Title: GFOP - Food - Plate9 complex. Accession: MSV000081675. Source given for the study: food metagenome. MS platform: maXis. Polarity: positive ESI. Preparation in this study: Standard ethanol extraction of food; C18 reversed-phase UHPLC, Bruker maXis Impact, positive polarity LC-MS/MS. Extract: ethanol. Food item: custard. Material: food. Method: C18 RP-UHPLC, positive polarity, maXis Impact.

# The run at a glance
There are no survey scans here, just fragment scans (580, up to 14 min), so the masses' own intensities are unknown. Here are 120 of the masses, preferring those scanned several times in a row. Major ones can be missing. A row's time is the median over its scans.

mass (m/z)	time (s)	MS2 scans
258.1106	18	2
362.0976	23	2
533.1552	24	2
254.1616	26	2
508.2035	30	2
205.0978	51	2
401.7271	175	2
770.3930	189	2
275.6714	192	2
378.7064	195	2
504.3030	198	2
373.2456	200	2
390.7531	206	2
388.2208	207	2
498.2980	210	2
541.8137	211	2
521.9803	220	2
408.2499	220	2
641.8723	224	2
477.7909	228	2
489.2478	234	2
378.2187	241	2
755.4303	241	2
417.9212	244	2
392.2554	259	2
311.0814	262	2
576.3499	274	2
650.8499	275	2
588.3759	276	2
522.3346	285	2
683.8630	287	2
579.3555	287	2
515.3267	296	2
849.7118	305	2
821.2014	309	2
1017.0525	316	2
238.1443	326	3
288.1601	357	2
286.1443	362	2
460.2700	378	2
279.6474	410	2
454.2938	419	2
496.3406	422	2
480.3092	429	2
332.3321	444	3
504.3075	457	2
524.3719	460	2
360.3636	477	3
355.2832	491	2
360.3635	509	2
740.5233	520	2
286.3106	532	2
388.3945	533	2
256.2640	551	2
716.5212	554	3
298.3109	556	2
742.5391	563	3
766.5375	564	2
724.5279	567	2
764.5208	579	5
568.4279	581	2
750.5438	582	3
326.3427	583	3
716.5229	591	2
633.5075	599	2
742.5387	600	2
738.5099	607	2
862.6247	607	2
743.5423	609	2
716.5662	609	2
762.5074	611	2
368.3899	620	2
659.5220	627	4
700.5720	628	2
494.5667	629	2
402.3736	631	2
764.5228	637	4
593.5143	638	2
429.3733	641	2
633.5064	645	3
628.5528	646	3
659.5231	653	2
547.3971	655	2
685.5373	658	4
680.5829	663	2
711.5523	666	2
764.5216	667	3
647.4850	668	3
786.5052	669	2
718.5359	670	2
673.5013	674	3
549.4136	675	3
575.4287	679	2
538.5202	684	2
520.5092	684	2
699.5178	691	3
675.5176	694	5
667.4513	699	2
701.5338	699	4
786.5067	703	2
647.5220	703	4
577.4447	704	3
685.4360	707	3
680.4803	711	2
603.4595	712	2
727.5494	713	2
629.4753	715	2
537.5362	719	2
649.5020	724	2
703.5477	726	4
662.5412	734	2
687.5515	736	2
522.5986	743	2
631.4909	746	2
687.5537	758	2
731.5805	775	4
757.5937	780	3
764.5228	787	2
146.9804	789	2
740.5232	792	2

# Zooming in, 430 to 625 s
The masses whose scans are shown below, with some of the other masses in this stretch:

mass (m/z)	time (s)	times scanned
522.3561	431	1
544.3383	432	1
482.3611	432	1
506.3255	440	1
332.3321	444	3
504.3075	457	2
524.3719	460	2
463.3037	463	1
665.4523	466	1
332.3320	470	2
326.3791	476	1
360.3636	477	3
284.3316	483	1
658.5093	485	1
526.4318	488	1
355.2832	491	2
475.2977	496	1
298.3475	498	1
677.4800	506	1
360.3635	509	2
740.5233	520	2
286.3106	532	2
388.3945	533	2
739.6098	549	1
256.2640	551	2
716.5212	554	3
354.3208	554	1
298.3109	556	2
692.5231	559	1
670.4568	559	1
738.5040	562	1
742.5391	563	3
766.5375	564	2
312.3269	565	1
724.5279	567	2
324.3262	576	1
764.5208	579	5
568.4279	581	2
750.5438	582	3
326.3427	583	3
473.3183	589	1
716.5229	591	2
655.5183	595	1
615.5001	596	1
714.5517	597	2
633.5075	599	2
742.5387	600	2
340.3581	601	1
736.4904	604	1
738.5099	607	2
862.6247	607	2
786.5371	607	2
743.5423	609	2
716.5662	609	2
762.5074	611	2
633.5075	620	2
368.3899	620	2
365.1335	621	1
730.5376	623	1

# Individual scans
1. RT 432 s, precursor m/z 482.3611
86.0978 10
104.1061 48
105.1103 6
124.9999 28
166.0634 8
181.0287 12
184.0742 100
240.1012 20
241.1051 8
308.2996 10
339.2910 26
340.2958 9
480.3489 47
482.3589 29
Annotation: Assigned product ions: 339.2910 C21H39O3+, 184.0742 C5H15NO4P+, 166.0634 C5H13NO3P+, 124.9999 C2H6O4P+. Likely the lipid LPC O-16:0 (C24H52NO6P, [M+H]+).

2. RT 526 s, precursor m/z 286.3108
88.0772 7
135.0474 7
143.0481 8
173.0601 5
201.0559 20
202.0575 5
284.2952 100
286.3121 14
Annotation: Tentative composition C18H40NO+.

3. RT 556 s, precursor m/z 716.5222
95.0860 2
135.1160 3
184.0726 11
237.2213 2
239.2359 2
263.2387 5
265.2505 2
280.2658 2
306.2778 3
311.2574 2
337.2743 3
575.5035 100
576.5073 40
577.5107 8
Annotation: Ion formula C39H75NO8P+; adduct and structure open. Likely class: Glycerophospholipids.

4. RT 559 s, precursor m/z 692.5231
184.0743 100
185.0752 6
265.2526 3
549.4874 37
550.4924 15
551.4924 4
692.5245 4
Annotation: Assigned ions: 549.4874 C35H65O4+, 184.0743 C5H15NO4P+. phosphatidylcholine; PC 29:0; C37H74NO8P; [M+H]+.

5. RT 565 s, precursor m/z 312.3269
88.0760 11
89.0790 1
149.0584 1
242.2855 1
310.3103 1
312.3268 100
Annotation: Assigned product ions: 242.2855 C16H36N+, 88.0760 C4H10NO+. Likely formula C20H41NO ([M+H]+, ion C20H42NO+).
Chance of each structure for C20H41NO [M+H]+:
- N-hexadecylbutanamide, CCCCCCCCCCCCCCCCNC(=O)CCC, p=14%
- N-hexadecyl-2-methylpropanamide, CCCCCCCCCCCCCCCCNC(=O)C(C)C, p=5%
- other, p=81%

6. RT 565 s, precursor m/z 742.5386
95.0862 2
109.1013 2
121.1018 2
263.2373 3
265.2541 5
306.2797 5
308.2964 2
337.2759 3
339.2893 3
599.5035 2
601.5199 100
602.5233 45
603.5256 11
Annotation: Assigned ions: 601.5199 C39H69O4+, 306.2797 C20H36NO+, 265.2541 C18H33O+. Lipid: PE 36:3 (C41H76NO8P, [M+H]+).

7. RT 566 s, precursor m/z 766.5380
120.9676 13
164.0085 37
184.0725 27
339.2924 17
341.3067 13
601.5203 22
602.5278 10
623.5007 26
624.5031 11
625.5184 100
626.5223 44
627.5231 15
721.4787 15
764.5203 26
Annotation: Precursor loses C2H7N to 721.4787, C2H8NO4P to 625.5184. Assigned product ions: 623.5007 C34H72O7P+, 601.5203 C39H69O4+. Ion formula C43H77NO8P+; adduct and structure open.

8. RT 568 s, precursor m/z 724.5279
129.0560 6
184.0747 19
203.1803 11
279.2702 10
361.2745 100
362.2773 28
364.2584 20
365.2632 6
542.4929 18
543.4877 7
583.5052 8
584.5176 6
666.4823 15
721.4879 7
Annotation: Assigned ions: 584.5176 C35H71NO3P+, 542.4929 C36H64NO2+, 361.2745 C23H37O3+, 203.1803 C15H23+. Ion formula C41H75NO7P+; adduct and structure open. Likely class: Glycerophospholipids.

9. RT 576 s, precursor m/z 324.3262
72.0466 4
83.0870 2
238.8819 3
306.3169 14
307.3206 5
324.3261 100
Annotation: Precursor loses H2O to 306.3169. Likely formula C21H41NO ([M+H]+, ion C21H42NO+).

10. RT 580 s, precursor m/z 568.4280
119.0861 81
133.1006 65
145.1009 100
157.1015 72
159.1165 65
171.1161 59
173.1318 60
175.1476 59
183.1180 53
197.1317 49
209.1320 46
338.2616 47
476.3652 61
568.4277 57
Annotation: Small ions: 157.1015 C12H13+, 119.0861 C9H11+. No confident formula. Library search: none.

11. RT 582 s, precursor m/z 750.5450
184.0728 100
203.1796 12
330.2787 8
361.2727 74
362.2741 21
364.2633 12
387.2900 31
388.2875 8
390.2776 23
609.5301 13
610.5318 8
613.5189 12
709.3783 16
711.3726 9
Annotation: Fragment formulas: 613.5189 C40H69O4+, 390.2776 C20H41NO4P+, 387.2900 C25H39O3+, 364.2633 C25H34NO+, 203.1796 C15H23+, 184.0728 C5H15NO4P+. Ion formula C43H77NO7P+; adduct and structure open. Likely class: Glycerophospholipids.

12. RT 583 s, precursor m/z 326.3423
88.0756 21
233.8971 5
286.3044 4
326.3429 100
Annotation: Tentative composition C21H44NO+.
Chance of each structure for C21H43NO [M+H]+:
- CCCCCCCCCCCCCCCCCNC(=O)CCC (in silico), p=6%
- 4-heptadecylmorpholine, CCCCCCCCCCCCCCCCCN1CCOCC1, p=5%
- other, p=89%

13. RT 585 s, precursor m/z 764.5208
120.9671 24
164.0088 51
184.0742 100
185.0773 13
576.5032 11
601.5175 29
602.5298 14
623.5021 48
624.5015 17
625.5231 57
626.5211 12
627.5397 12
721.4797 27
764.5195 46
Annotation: Fragment formulas: 721.4797 C39H71NaO8P+, 601.5175 C37H70NaO4+, 164.0088 C2H8NNaO4P+. Ion formula C41H76NNaO8P+; adduct and structure open. Likely class: Glycerophospholipids.

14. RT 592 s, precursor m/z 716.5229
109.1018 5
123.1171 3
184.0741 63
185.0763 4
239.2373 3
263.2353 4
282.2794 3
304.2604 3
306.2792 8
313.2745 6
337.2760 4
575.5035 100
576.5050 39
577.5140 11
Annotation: Fragment formulas: 575.5035 C37H67O4+, 313.2745 C19H37O3+, 306.2792 C20H36NO+, 184.0741 C5H15NO4P+, 109.1018 C8H13+. Ion formula C39H75NO8P+; adduct and structure open. Likely class: Glycerophospholipids.

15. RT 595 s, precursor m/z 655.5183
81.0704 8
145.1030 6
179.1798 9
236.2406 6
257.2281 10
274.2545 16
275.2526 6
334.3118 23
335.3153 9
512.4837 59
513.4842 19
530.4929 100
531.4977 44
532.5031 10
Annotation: Small ions: 81.0704 C6H9+. No confident formula. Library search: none.

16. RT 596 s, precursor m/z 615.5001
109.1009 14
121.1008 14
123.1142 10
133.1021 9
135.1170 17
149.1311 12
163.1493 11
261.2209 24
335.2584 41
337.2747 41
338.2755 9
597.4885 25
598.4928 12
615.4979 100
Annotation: Fragment formulas: 597.4885 C39H65O4+, 337.2747 C21H37O3+, 335.2584 C21H35O3+, 261.2209 C18H29O+, 135.1170 C10H15+, 109.1009 C8H13+. Tentative composition C39H67O5+.

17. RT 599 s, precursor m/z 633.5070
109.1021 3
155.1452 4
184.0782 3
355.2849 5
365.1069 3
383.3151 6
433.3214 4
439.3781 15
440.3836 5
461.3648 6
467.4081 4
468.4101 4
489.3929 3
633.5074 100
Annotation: Ion formula C37H70NaO6+; adduct and structure open. This scan alone may not settle the call.

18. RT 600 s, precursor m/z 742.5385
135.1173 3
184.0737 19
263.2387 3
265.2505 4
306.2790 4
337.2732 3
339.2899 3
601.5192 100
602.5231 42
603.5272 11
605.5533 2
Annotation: Assigned product ions: 601.5192 C39H69O4+, 184.0737 C5H15NO4P+. Ion formula C41H77NO8P+; adduct and structure open. Likely class: Glycerophospholipids.

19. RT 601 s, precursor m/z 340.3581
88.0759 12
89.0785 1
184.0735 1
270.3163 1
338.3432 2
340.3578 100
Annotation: Peaks explained: 270.3163 C18H40N+, 88.0759 C4H10NO+. Likely formula C22H45NO ([M+H]+, ion C22H46NO+).
Chance of each structure for C22H45NO [M+H]+:
- N-octadecylbutanamide, CCCCCCCCCCCCCCCCCCNC(=O)CCC, p=11%
- 4-octadecylmorpholine, CCCCCCCCCCCCCCCCCCN1CCOCC1, p=6%
- 2-methyl-N-octadecylpropanamide, CCCCCCCCCCCCCCCCCCNC(=O)C(C)C, p=3%
- other, p=80%

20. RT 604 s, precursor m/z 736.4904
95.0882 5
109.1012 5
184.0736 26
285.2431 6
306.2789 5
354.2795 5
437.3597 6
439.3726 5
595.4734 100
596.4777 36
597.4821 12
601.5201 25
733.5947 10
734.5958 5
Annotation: Fragments: 601.5201 C39H69O4+, 595.4734 C39H63O4+, 354.2795 C24H36NO+, 285.2431 C17H33O3+, 184.0736 C5H15NO4P+, 109.1012 C8H13+. Ion formula C41H71NO8P+; adduct and structure open. Likely class: Glycerophospholipids.

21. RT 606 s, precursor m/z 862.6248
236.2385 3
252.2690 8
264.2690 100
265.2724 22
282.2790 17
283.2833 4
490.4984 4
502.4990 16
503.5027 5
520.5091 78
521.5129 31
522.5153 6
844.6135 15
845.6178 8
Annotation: Characteristic ions: 264.2690 d18:1 sphingoid base. C46H87NO13, seen as [M+H]+: Hex2Cer 18:1;O2/16:0. Compound class: dihexosylceramide.

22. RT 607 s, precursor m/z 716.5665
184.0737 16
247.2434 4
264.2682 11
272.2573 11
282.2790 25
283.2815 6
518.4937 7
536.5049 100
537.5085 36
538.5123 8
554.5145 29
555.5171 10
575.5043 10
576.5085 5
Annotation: Fragment formulas: 554.5145 C34H68NO4+, 536.5049 C34H66NO3+, 282.2790 C18H36NO+, 264.2682 C18H34N+. Likely formula C40H77NO9 ([M+H]+, ion C40H78NO9+). Likely class: Sphingolipids.

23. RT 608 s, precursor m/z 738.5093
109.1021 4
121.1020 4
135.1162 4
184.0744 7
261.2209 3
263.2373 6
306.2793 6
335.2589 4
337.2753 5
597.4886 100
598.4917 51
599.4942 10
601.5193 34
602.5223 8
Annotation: Fragment formulas: 601.5193 C39H69O4+, 306.2793 C20H36NO+, 184.0744 C5H15NO4P+. Ion formula C41H73NO8P+; adduct and structure open. Likely class: Glycerophospholipids.

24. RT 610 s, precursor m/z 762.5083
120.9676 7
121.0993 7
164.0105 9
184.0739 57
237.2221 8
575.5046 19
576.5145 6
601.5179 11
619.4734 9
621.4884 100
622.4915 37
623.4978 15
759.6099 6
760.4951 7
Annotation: Assigned ions: 619.4734 C41H63O4+, 575.5046 C37H67O4+, 184.0739 C5H15NO4P+, 164.0105 C4H7NO4P+. Ion formula C43H73NO8P+; adduct and structure open. Likely class: Glycerophospholipids.

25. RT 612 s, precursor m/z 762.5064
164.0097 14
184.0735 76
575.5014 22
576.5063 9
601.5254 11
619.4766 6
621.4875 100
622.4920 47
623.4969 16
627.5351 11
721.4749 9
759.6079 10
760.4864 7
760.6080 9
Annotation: Precursor loses C2H8NO4P to 621.4875. Fragment formulas: 627.5351 C41H71O4+, 184.0735 C5H15NO4P+. Ion formula C43H73NO8P+; adduct and structure open.

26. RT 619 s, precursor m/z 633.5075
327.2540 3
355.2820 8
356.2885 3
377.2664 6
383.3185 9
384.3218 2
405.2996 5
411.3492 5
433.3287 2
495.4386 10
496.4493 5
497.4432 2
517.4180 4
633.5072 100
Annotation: Peaks explained: 495.4386 C29H60NaO4+, 377.2664 C21H38NaO4+, 355.2820 C19H40NaO4+. Likely formula C37H70O6 ([M+Na]+, ion C37H70NaO6+). Likely class: Glycerolipids.

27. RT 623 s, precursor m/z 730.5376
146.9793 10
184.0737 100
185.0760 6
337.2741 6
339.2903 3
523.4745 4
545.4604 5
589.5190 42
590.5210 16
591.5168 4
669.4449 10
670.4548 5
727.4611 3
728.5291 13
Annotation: Assigned product ions: 589.5190 C38H69O4+, 337.2741 C21H37O3+, 184.0737 C5H15NO4P+. Ion formula C40H77NO8P+; adduct and structure open. Likely class: Glycerophospholipids.

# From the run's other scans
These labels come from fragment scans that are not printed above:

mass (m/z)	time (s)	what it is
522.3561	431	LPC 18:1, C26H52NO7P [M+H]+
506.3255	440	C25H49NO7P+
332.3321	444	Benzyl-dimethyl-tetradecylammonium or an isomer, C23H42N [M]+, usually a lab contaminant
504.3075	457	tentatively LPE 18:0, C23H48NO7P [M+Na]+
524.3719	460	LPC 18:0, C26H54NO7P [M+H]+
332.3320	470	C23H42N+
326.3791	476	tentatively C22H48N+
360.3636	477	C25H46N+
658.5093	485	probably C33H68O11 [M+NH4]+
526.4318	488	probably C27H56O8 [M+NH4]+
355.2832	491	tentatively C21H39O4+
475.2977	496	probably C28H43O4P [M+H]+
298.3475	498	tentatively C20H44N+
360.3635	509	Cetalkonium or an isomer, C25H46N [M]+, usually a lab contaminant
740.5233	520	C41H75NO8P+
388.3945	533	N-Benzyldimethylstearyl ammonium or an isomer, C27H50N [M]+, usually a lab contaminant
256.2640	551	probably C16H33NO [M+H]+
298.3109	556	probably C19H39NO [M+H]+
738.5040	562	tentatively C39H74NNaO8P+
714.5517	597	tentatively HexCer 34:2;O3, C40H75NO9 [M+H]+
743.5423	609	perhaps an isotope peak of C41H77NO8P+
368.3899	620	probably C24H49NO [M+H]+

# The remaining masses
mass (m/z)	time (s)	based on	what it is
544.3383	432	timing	probably [M+Na]+ of the molecule that gives 522.3561 (LPC 18:1)
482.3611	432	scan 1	likely LPC O-16:0, C24H52NO6P [M+H]+
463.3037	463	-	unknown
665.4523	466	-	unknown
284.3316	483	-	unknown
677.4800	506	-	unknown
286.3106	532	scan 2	tentatively C18H40NO+
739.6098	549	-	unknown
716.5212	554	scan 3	C39H75NO8P+
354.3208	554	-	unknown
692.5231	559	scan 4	PC 29:0, C37H74NO8P [M+H]+
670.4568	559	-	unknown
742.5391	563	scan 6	PE 36:3, C41H76NO8P [M+H]+
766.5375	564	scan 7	probably C43H77NO8P+
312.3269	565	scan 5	probably C20H41NO [M+H]+
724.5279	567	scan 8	C41H75NO7P+
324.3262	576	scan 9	probably C21H41NO [M+H]+
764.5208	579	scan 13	C41H76NNaO8P+
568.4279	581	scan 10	unknown
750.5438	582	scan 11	C43H77NO7P+
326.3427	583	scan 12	tentatively C21H44NO+
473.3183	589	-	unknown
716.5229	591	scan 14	C39H75NO8P+
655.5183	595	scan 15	unknown
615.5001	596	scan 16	tentatively C39H67O5+
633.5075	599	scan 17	probably C37H70NaO6+
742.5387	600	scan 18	C41H77NO8P+
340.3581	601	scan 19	probably C22H45NO [M+H]+
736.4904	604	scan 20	C41H71NO8P+
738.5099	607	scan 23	C41H73NO8P+
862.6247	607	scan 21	putatively Hex2Cer 18:1;O2/16:0, C46H87NO13 [M+H]+
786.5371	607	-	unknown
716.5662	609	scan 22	probably C40H77NO9 [M+H]+
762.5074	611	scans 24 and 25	C43H73NO8P+
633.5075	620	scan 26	probably C37H70O6 [M+Na]+
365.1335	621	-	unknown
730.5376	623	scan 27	C40H77NO8P+

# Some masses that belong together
- At 431 s, 2 masses probably come from one molecule, LPC 18:1 (C26H52NO7P): 522.3561 [M+H]+ and 544.3383 [M+Na]+.